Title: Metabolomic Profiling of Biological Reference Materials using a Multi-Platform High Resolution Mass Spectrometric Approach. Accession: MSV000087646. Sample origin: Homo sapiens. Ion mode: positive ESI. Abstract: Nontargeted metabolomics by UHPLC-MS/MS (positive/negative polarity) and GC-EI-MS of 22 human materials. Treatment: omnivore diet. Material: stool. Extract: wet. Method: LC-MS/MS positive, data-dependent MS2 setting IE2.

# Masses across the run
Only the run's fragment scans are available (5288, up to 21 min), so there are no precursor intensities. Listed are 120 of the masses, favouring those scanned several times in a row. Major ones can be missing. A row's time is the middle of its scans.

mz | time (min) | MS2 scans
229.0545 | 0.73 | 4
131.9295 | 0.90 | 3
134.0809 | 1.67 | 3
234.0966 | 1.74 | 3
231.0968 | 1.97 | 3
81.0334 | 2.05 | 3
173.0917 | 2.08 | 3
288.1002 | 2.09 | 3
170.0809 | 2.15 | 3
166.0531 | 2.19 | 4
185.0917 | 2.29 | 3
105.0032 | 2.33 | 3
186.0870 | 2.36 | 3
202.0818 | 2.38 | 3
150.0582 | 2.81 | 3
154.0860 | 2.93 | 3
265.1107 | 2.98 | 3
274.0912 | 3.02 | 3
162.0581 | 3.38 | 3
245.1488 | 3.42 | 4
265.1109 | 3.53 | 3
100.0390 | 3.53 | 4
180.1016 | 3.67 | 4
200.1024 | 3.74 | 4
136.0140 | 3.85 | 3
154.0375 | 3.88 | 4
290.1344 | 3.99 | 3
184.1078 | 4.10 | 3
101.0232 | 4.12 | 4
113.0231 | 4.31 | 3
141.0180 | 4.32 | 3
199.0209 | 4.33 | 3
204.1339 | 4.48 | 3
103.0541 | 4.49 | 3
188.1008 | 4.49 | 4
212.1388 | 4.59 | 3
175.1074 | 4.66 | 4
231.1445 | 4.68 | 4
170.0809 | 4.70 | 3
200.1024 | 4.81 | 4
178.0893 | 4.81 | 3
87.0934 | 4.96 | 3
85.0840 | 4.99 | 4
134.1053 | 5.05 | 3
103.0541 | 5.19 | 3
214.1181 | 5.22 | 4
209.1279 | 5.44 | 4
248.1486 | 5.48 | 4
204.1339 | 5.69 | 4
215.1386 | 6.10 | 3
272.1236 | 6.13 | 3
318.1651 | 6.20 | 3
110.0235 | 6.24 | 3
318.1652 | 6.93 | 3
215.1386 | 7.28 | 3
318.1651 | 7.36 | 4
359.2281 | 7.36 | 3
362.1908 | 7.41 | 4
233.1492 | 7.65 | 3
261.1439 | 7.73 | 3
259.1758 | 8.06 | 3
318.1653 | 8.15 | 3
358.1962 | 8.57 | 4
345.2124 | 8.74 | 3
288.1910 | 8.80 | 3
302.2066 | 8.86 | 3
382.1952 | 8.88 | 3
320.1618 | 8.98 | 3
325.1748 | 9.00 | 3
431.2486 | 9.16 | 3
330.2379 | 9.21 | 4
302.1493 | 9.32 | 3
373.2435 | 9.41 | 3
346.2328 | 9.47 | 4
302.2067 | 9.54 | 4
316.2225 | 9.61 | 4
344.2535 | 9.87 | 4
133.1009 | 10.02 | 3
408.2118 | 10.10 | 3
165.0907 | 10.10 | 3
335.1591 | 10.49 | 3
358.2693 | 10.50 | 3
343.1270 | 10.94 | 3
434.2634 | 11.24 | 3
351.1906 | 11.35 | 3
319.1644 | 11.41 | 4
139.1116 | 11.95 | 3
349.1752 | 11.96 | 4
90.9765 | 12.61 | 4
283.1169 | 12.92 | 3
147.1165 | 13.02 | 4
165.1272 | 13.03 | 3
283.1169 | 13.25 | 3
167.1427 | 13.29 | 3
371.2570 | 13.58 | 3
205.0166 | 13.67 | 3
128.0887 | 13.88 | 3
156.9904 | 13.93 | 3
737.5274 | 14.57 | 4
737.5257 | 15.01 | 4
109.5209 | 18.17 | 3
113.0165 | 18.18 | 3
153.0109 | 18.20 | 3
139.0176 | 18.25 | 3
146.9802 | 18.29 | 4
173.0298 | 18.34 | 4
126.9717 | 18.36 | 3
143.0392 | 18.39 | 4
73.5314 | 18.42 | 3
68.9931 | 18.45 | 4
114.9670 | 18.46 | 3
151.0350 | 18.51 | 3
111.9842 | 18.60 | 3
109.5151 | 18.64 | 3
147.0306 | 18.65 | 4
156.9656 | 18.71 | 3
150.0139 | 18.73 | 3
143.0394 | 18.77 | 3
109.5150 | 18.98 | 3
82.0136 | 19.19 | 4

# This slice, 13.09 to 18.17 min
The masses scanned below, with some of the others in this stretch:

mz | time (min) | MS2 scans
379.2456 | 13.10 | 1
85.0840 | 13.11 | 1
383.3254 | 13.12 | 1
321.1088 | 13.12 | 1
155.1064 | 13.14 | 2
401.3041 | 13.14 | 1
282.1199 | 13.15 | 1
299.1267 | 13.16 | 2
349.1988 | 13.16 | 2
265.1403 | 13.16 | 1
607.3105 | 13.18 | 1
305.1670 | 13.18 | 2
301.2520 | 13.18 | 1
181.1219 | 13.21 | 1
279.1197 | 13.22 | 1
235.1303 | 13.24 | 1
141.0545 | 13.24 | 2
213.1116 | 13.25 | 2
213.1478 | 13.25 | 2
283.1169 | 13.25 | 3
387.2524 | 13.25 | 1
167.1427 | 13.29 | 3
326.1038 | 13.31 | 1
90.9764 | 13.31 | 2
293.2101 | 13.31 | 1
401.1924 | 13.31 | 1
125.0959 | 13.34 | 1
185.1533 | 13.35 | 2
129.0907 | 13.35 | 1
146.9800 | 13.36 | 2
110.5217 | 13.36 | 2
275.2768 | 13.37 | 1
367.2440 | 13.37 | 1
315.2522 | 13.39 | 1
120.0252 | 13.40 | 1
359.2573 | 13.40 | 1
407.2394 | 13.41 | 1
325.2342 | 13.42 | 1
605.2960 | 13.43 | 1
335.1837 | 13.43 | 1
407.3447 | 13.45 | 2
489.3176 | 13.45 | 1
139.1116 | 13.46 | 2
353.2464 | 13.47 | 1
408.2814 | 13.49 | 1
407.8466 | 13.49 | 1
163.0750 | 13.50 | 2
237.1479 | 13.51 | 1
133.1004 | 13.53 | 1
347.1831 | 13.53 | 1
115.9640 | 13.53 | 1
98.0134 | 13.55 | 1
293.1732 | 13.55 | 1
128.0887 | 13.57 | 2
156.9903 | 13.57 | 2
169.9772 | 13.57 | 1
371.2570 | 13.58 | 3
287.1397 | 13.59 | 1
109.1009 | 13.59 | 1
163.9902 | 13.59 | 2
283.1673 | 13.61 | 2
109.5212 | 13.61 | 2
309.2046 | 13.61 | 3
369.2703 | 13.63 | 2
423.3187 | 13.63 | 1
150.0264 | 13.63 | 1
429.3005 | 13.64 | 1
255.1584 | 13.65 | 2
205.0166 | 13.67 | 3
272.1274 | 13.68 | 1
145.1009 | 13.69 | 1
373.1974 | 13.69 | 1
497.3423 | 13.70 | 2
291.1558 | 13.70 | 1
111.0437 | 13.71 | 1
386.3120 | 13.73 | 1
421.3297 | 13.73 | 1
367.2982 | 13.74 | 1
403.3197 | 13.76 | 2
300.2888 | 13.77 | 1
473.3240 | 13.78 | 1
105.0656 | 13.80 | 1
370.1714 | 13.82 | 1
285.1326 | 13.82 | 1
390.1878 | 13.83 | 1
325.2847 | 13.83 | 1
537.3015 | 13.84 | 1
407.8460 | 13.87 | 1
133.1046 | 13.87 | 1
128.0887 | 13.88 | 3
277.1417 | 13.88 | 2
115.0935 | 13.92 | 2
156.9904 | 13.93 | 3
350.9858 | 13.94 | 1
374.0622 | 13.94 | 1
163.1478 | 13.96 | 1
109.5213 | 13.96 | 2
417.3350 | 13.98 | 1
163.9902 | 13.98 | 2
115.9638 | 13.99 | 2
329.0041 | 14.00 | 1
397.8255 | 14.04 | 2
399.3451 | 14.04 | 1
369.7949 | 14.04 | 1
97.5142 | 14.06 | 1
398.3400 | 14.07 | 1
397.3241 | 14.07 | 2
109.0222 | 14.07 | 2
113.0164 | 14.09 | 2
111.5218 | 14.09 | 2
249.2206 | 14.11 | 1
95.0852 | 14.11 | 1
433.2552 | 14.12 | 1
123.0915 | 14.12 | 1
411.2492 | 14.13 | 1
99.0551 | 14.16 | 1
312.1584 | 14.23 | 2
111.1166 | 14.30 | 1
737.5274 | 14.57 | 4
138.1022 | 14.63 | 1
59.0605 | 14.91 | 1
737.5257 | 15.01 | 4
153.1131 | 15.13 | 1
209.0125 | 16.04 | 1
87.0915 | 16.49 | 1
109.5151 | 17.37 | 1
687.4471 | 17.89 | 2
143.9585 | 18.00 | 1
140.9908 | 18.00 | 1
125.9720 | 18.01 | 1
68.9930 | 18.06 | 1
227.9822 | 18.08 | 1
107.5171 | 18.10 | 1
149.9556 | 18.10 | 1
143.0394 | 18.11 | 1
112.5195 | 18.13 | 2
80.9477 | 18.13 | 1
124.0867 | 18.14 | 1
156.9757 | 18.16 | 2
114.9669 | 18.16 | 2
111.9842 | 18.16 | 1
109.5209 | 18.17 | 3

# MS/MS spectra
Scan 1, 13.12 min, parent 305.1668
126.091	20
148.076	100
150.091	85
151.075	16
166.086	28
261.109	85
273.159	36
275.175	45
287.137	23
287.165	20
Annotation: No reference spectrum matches. No formula scored well. By mass alone: 150.091 C9H12NO+, 126.091 C7H12NO+.

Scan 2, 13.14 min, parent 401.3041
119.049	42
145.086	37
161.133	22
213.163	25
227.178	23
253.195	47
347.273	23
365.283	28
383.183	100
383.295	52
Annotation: The ion is C26H41O3+. Estimated probability 1.00.
Annotated peaks:
383.295: C26H39O2+ (loss of H2O)
365.283: C26H37O+ (loss of 2 H2O)
347.273: C26H35+ (loss of 3 H2O)
253.195: C19H25+ (loss of C7H16O3)
227.178: C17H23+ (loss of C9H18O3)
213.163: C16H21+ (loss of C10H20O3)
161.133: C12H17+
145.086: C7H13O3+
119.049: C8H7O+

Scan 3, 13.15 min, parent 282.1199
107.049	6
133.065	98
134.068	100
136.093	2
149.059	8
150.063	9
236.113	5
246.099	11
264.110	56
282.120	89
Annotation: The ion is C18H17O3+. The selected precursor is its M+1 isotope peak.

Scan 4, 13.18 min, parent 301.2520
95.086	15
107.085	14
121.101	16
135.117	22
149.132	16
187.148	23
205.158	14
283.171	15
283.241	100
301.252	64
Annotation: Ion formula probably C21H33O+. Another ion of the same compound would help confirm this. Estimated probability 0.89.
Annotated peaks:
301.252: C21H33O+ (precursor)
283.241: C21H31+ (loss of H2O)
205.158: C14H21O+ (loss of C7H12)
187.148: C14H19+ (loss of C7H14O)
149.132: C11H17+ (loss of C10H16O)
135.117: C10H15+ (loss of C11H18O)
121.101: C9H13+ (loss of C12H20O)
107.085: C8H11+ (loss of C13H22O)
95.086: C7H11+

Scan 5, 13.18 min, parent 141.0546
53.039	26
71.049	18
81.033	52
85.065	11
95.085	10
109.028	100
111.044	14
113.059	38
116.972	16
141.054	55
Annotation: C7H9O3+; most likely C7H8O3 as [M+H]+. No structure assigned. Estimated probability 0.78.
Annotated peaks:
141.054: C7H9O3+ (precursor)
113.059: C6H9O2+ (loss of CO)
111.044: C6H7O2+ (loss of CH2O)
109.028: C6H5O2+ (loss of CH4O)
85.065: C5H9O+ (loss of C2O2)
81.033: C5H5O+ (loss of C2H4O2)
71.049: C4H7O+ (loss of C3H2O2)
53.039: C4H5+ (loss of C3H4O3)

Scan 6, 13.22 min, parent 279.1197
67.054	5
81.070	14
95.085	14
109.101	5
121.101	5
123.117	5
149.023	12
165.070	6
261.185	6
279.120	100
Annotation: Ion formula probably C13H20NaO5+. Another ion of the same compound would help confirm this. Estimated probability 0.58.
Annotated peaks:
279.120: C13H20NaO5+ (precursor)
149.023: C8H5O3+
123.117: C9H15+ (loss of C4H5NaO5)
121.101: C9H13+ (loss of C4H7NaO5)
109.101: C8H13+ (loss of C5H7NaO5)
95.085: C7H11+ (loss of C6H9NaO5)
81.070: C6H9+ (loss of C7H11NaO5)
67.054: C5H7+

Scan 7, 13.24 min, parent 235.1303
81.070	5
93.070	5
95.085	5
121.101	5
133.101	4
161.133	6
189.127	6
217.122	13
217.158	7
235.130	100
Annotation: The ion is C12H20NaO3+. Another ion of the same compound would help confirm this. Estimated probability 0.94.
Annotated peaks:
235.130: C12H20NaO3+ (precursor)
161.133: C12H17+
133.101: C10H13+
121.101: C9H13+ (loss of C3H7NaO3)
95.085: C7H11+ (loss of C5H9NaO3)
93.070: C7H9+ (loss of C5H11NaO3)
81.070: C6H9+ (loss of C6H11NaO3)

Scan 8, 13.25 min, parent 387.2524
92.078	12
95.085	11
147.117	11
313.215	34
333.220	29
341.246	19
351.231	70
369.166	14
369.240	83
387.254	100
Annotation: The ion is C24H35O4+. Estimated probability 0.99. Likely class: Steroids and steroid derivatives.
Annotated peaks:
387.254: C24H35O4+ (precursor)
351.231: C24H31O2+ (loss of 2 H2O)
341.246: C23H33O2+ (loss of CH2O2)
333.220: C24H29O+ (loss of 3 H2O)
313.215: C21H29O2+ (loss of C3H6O2)
147.117: C11H15+
95.085: C7H11+

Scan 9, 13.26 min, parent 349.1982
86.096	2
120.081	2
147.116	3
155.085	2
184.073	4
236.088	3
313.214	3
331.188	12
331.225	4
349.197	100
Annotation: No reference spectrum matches. No formula scored well. Mass differences fit H2O to 331.188. By mass alone: 155.085 C12H11+, 147.116 C11H15+, 120.081 C8H10N+, 86.096 C5H12N+.

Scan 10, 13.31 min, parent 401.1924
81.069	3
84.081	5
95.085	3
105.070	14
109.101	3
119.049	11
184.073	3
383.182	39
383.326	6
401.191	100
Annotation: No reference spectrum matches. Tentative formulas, best first: C18H29N2O8+ 0.16. Mass differences fit H2O to 383.182. By mass alone: 109.101 C8H13+, 105.070 C8H9+, 95.085 C7H11+, 84.081 C5H10N+, 81.069 C6H9+.

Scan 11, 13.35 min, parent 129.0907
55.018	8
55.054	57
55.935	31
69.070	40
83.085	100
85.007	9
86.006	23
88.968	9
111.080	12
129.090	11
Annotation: C7H13O2+; most likely C7H12O2 as [M+H]+. No structure assigned. Estimated probability 0.76. Likely class: Lactones.
Annotated peaks:
129.090: C7H13O2+ (precursor)
111.080: C7H11O+ (loss of H2O)
83.085: C6H11+ (loss of CH2O2)
69.070: C5H9+ (loss of C2H4O2)
55.054: C4H7+ (loss of C3H6O2)
55.018: C3H3O+ (loss of C4H10O)

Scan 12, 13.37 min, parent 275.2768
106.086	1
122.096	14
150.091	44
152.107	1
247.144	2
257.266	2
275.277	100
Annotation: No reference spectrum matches. No formula scored well.

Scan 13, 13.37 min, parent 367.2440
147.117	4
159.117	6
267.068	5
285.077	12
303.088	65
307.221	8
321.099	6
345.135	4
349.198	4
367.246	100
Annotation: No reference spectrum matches. No formula scored well. By mass alone: 159.117 C12H15+, 147.117 C11H15+.

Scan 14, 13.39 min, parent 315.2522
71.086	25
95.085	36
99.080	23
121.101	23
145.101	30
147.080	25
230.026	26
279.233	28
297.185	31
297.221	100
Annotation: The ion is C18H35O4+. Estimated probability 0.91.
Annotated peaks:
147.080: C10H11O+
145.101: C11H13+
121.101: C9H13+
99.080: C6H11O+
95.085: C7H11+
71.086: C5H11+

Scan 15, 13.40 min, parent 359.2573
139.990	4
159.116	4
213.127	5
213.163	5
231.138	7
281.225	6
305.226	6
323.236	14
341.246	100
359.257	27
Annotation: The ion is C23H35O3+. Estimated probability 1.00. Likely class: Steroids and steroid derivatives.
Annotated peaks:
359.257: C23H35O3+ (precursor)
341.246: C23H33O2+ (loss of H2O)
323.236: C23H31O+ (loss of 2 H2O)
305.226: C23H29+ (loss of 3 H2O)
281.225: C21H29+ (loss of C2H6O3)
231.138: C15H19O2+ (loss of C8H16O)
213.163: C16H21+ (loss of C7H14O3)
213.127: C15H17O+ (loss of C8H18O2)
159.116: C12H15+

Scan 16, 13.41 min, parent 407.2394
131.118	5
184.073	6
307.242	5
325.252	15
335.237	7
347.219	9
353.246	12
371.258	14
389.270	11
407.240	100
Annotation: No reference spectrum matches. No formula scored well. Mass differences fit C2H4O2 to 347.219. By mass alone: 131.118 C6H15N2O+.

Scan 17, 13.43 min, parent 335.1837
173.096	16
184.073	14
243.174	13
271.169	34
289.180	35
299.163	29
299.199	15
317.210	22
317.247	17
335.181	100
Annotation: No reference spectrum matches. Tentative formulas, best first: C19H27O5+ 0.64. If C19H27O5+: fragment formulas: 299.163 C19H23O3+, 289.180 C18H25O3+, 271.169 C18H23O2+, 243.174 C17H23O+, 173.096 C12H13O+. Mass differences fit 2 H2O to 299.163.

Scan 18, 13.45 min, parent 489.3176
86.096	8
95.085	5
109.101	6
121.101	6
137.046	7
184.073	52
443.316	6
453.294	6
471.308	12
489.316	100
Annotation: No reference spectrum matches. Tentative formulas, best first: C25H41N6O4+ 0.18. Mass differences fit H2O to 471.308. By mass alone: 137.046 C5H5N4O+, 121.101 C9H13+, 109.101 C8H13+, 95.085 C7H11+, 86.096 C5H12N+.

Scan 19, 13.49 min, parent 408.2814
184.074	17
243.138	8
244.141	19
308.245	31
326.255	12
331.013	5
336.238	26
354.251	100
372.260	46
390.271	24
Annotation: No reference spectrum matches. No formula scored well. Mass differences fit H2O to 390.271, 2 H2O to 372.260, 3 H2O to 354.251.

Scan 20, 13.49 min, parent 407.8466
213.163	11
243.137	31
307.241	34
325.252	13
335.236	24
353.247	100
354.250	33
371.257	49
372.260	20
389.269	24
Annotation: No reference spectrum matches. No formula scored well.

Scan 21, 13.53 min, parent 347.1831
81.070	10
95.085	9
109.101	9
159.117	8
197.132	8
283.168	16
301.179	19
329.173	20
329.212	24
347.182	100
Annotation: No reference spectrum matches. No formula scored well. Mass differences fit H2O to 329.173, CH2O2 to 301.179, CH2O2 + H2O to 283.168. By mass alone: 159.117 C12H15+, 109.101 C8H13+, 95.085 C7H11+, 81.070 C6H9+.

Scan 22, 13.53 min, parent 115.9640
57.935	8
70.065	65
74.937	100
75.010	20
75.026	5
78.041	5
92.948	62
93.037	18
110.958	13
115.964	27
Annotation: Reads as inorganic or metal-containing ion. Estimated probability 0.80.

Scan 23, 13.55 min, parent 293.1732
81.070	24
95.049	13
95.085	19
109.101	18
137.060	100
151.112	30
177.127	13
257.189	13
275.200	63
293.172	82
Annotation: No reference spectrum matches. No formula scored well. By mass alone: 151.112 C10H15O+, 137.060 C8H9O2+, 109.101 C8H13+, 95.085 C7H11+, 95.049 C6H7O+, 81.070 C6H9+.

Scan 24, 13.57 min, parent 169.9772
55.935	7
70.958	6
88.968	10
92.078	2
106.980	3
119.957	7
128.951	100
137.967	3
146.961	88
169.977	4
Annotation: Reads as inorganic or metal-containing ion. Estimated probability 0.80.

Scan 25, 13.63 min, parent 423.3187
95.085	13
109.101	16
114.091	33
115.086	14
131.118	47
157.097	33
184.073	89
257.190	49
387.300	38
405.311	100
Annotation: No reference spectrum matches. No formula scored well. By mass alone: 157.097 C7H13N2O2+, 131.118 C6H15N2O+, 115.086 C5H11N2O+, 114.091 C6H12NO+, 109.101 C8H13+, 95.085 C7H11+.

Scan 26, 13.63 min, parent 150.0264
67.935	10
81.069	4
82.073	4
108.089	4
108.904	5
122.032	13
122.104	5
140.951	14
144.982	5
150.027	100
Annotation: Ion formula probably C8H5O3+. The selected precursor is its M+1 isotope peak.

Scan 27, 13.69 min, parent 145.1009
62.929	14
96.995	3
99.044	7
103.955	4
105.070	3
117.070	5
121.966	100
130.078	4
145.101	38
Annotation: The ion is C11H13+. Another ion of the same compound would help confirm this. Much of the strong signal is not assigned to this ion.

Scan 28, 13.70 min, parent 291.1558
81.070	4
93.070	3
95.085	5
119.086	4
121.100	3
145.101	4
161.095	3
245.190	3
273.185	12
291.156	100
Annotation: Ion formula probably C15H24NaO4+. Estimated probability 0.59.
Annotated peaks:
291.156: C15H24NaO4+ (precursor)
161.095: C11H13O+
145.101: C11H13+
121.100: C9H13+ (loss of C6H11NaO4)
119.086: C9H11+ (loss of C6H13NaO4)
95.085: C7H11+ (loss of C8H13NaO4)
93.070: C7H9+ (loss of C8H15NaO4)
81.070: C6H9+

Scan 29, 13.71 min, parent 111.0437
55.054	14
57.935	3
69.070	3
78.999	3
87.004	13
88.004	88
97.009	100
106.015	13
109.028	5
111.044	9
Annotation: The ion is C6H7O2+. Much of the strong signal is not assigned to this ion.

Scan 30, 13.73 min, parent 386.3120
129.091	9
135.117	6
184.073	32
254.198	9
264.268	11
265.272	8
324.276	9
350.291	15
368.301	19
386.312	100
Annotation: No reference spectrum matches. No formula scored well. Mass differences fit H2O to 368.301, 2 H2O to 350.291. By mass alone: 135.117 C10H15+, 129.091 C7H13O2+.

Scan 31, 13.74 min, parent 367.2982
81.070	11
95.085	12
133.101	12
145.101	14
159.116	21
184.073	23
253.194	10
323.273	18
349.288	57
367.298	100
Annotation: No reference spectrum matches. No formula scored well. Mass differences fit H2O to 349.288. By mass alone: 159.116 C12H15+, 145.101 C11H13+, 133.101 C10H13+, 95.085 C7H11+, 81.070 C6H9+.

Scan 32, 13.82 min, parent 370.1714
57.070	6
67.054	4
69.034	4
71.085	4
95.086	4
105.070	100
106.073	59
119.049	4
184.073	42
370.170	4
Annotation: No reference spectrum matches. No formula scored well. By mass alone: 105.070 C8H9+, 57.070 C4H9+.

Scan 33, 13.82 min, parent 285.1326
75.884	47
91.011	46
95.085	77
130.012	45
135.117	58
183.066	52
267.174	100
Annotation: Ion formula probably C14H21O6+. Another ion of the same compound would help confirm this.

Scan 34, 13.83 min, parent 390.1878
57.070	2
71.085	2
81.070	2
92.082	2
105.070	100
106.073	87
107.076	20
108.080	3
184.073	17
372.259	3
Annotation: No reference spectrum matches. No formula scored well. By mass alone: 105.070 C8H9+.

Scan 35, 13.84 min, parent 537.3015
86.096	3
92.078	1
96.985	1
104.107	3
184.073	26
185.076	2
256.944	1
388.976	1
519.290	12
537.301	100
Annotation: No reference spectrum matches. Tentative formulas, best first: C25H49N2O6S2+ 0.11. By mass alone: 104.107 C5H14NO+, 86.096 C5H12N+.

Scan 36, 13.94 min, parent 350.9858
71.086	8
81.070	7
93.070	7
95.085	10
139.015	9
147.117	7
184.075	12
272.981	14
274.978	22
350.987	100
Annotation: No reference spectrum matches. No formula scored well. By mass alone: 147.117 C11H15+, 95.085 C7H11+, 93.070 C7H9+, 81.070 C6H9+, 71.086 C5H11+.

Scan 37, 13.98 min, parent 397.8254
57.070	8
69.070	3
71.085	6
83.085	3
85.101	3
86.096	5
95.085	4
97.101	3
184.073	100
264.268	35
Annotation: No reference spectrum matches. No formula scored well. By mass alone: 86.096 C5H12N+, 71.085 C5H11+, 57.070 C4H9+.

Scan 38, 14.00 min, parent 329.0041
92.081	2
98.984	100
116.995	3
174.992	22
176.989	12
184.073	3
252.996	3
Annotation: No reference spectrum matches. Tentative formulas, best first: C6H11N4O8P2+ 0.30.

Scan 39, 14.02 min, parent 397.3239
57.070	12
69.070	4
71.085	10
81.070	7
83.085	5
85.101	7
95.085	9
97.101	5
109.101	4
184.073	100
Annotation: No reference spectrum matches. No formula scored well. By mass alone: 95.085 C7H11+, 85.101 C6H13+, 83.085 C6H11+, 81.070 C6H9+, 71.085 C5H11+, 57.070 C4H9+.

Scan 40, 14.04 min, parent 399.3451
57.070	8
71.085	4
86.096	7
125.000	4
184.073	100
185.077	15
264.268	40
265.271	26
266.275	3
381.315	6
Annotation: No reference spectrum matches. No formula scored well. By mass alone: 86.096 C5H12N+, 57.070 C4H9+.

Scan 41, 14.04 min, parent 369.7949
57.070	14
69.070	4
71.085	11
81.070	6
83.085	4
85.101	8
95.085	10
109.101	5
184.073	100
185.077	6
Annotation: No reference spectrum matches. No formula scored well. By mass alone: 109.101 C8H13+, 95.085 C7H11+, 85.101 C6H13+, 81.070 C6H9+, 71.085 C5H11+, 57.070 C4H9+.

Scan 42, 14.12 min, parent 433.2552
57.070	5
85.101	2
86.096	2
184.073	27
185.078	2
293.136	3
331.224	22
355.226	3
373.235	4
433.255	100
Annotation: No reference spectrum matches. Tentative formulas, best first: C23H38NaO6+ 0.29. Mass differences fit C2H4O2 to 373.235. By mass alone: 86.096 C5H12N+, 85.101 C6H13+, 57.070 C4H9+.

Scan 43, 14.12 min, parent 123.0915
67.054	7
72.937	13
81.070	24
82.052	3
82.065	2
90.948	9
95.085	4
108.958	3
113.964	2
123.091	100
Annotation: Ion formula probably C7H11N2+. Estimated probability 0.51.
Annotated peaks:
123.091: C7H11N2+ (precursor)
82.065: C5H8N+ (loss of C2H3N)
81.070: C6H9+ (loss of CH2N2)
67.054: C5H7+ (loss of C2H4N2)

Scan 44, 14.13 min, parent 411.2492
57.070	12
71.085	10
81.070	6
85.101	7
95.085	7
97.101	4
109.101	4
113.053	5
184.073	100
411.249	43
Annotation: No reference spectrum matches. No formula scored well. By mass alone: 95.085 C7H11+, 85.101 C6H13+, 81.070 C6H9+, 71.085 C5H11+, 57.070 C4H9+.

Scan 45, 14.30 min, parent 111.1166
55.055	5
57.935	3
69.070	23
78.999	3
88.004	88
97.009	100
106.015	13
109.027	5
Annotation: The ion is C8H15+. Much of the strong signal is not assigned to this ion.

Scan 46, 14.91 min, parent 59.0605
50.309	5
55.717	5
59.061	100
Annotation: Ion formula probably C2H7N2+. Possibly formed in the source.

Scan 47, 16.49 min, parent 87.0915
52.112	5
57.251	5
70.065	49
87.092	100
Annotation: The ion is C4H11N2+. This scan alone may not settle the call. Estimated probability 0.97.
Annotated peaks:
87.092: C4H11N2+ (precursor)
70.065: C4H8N+ (loss of NH3)

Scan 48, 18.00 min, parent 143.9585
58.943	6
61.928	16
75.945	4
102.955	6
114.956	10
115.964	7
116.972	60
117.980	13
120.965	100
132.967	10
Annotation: Reads as inorganic or metal-containing ion. Estimated probability 0.80.

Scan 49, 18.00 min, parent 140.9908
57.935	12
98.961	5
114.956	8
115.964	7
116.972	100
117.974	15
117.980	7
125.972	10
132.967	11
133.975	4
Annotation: Reads as inorganic or metal-containing ion. Estimated probability 0.80.

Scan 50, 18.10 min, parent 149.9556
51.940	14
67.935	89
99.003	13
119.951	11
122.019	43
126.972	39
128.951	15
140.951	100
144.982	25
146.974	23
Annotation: Reads as inorganic or metal-containing ion. Estimated probability 0.80.

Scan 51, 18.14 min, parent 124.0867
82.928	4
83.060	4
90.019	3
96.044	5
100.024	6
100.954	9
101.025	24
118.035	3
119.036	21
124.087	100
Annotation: Ion formula probably C6H10N3+. Another ion of the same compound would help confirm this.

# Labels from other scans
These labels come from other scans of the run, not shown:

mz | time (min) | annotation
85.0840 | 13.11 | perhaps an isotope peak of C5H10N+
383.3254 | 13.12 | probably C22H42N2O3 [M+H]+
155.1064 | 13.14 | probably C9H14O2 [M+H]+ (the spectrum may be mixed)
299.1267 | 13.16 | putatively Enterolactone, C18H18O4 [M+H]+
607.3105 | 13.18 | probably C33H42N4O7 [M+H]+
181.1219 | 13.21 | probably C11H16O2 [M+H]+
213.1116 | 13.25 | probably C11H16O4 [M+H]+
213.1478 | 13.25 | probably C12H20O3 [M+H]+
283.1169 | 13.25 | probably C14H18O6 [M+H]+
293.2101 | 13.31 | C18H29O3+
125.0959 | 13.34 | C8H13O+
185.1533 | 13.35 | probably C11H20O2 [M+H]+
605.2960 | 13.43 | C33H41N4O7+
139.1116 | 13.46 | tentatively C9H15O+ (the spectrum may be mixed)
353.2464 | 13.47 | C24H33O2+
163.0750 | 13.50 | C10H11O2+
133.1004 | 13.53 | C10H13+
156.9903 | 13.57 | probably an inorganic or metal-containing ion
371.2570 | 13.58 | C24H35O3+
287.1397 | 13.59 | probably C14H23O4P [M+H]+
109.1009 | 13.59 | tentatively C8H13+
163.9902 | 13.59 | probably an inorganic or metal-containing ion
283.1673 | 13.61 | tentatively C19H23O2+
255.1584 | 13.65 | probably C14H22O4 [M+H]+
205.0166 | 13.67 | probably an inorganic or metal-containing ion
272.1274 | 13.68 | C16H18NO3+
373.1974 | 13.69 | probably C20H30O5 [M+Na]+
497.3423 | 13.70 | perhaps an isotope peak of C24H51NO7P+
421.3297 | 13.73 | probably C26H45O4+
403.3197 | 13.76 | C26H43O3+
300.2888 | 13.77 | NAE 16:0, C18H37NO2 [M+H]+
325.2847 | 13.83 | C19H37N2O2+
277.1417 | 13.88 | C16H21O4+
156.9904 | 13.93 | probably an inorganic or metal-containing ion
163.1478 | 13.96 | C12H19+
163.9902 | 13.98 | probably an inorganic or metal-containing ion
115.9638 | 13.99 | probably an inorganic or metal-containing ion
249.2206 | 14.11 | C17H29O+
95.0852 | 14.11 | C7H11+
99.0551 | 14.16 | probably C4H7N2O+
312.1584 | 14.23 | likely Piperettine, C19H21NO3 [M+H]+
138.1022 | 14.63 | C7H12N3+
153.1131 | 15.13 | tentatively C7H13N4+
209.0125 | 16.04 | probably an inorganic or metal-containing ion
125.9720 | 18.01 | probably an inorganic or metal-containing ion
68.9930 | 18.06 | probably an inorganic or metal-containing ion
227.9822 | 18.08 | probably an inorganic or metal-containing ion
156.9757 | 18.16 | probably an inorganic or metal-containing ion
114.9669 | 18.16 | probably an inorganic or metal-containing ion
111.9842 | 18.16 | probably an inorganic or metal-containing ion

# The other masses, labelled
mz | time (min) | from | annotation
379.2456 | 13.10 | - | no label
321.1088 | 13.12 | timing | probably [M+Na]+ of the molecule that gives 299.1267 (putatively Enterolactone)
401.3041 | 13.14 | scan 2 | C26H41O3+
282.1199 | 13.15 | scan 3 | perhaps an isotope peak of C18H17O3+
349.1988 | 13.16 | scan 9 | no label
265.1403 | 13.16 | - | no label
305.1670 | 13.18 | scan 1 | no label
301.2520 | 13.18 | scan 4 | tentatively C21H33O+
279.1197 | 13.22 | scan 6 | tentatively C13H20NaO5+
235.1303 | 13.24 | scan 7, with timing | probably [M+Na]+ of the molecule that gives 213.1478 (C12H20O3)
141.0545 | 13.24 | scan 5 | probably C7H8O3 [M+H]+
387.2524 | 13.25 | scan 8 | C24H35O4+
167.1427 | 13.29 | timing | probably [M+H-H2O]+ of the molecule that gives 185.1533 (C11H20O2)
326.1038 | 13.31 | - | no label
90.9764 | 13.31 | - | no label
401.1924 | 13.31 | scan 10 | no label
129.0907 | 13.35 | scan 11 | probably C7H12O2 [M+H]+
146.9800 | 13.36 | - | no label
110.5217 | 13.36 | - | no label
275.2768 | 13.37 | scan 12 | no label
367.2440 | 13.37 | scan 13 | no label
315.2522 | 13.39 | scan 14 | C18H35O4+
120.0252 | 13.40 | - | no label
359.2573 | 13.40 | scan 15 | C23H35O3+
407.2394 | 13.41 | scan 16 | no label
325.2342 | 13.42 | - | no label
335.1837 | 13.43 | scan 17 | no label
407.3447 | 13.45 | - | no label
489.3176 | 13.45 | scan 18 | no label
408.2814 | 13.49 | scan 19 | no label
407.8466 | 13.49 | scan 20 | no label
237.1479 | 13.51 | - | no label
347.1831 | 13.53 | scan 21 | no label
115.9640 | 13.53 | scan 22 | probably an inorganic or metal-containing ion
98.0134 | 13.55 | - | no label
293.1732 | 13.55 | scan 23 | no label
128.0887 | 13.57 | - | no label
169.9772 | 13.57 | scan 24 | probably an inorganic or metal-containing ion
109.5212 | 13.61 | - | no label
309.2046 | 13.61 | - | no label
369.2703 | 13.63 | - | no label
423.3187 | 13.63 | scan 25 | no label
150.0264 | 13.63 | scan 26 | perhaps an isotope peak of C8H5O3+
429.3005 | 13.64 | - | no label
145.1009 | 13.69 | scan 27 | probably C11H13+ (the spectrum may be mixed)
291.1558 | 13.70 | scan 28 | tentatively C15H24NaO4+
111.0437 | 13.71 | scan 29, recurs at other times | probably C6H7O2+ (the spectrum may be mixed) (perhaps background, or a peak's tail)
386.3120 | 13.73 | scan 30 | no label
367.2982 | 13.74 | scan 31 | no label
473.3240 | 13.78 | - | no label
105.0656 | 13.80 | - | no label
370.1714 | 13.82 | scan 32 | no label
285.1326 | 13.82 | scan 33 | tentatively C14H21O6+
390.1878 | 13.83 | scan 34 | no label
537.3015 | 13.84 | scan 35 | no label
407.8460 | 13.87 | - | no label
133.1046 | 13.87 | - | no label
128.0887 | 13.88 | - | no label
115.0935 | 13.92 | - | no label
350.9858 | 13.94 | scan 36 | no label
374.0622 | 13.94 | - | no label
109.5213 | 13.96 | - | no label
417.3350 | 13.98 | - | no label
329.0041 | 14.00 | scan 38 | no label
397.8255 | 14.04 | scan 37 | no label
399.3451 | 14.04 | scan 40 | no label
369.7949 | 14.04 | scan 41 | no label
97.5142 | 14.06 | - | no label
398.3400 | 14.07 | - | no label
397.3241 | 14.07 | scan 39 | no label
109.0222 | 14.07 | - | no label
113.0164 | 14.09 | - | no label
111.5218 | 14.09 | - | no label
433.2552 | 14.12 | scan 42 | no label
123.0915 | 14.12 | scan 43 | tentatively C7H11N2+
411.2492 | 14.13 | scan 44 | no label
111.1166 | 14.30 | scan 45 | probably C8H15+ (the spectrum may be mixed)
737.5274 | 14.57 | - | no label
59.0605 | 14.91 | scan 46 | tentatively C2H7N2+
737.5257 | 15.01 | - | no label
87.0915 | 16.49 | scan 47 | probably C4H11N2+
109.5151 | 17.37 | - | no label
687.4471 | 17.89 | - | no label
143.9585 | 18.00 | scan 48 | probably an inorganic or metal-containing ion
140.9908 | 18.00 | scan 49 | probably an inorganic or metal-containing ion
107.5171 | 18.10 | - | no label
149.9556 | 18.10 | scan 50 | probably an inorganic or metal-containing ion
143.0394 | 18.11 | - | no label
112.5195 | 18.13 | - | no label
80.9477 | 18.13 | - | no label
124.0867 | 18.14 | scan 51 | tentatively C6H10N3+
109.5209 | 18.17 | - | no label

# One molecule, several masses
- At 13.16 min, 2 masses probably come from one molecule, putatively Enterolactone (C18H18O4): 299.1267 [M+H]+ and 321.1088 [M+Na]+.
- At 13.25 min, 2 masses probably come from one molecule, C12H20O3: 213.1478 [M+H]+ and 235.1303 [M+Na]+.
- At 13.35 min, 2 masses probably come from one molecule, C11H20O2: 185.1533 [M+H]+ and 167.1427 [M+H-H2O]+.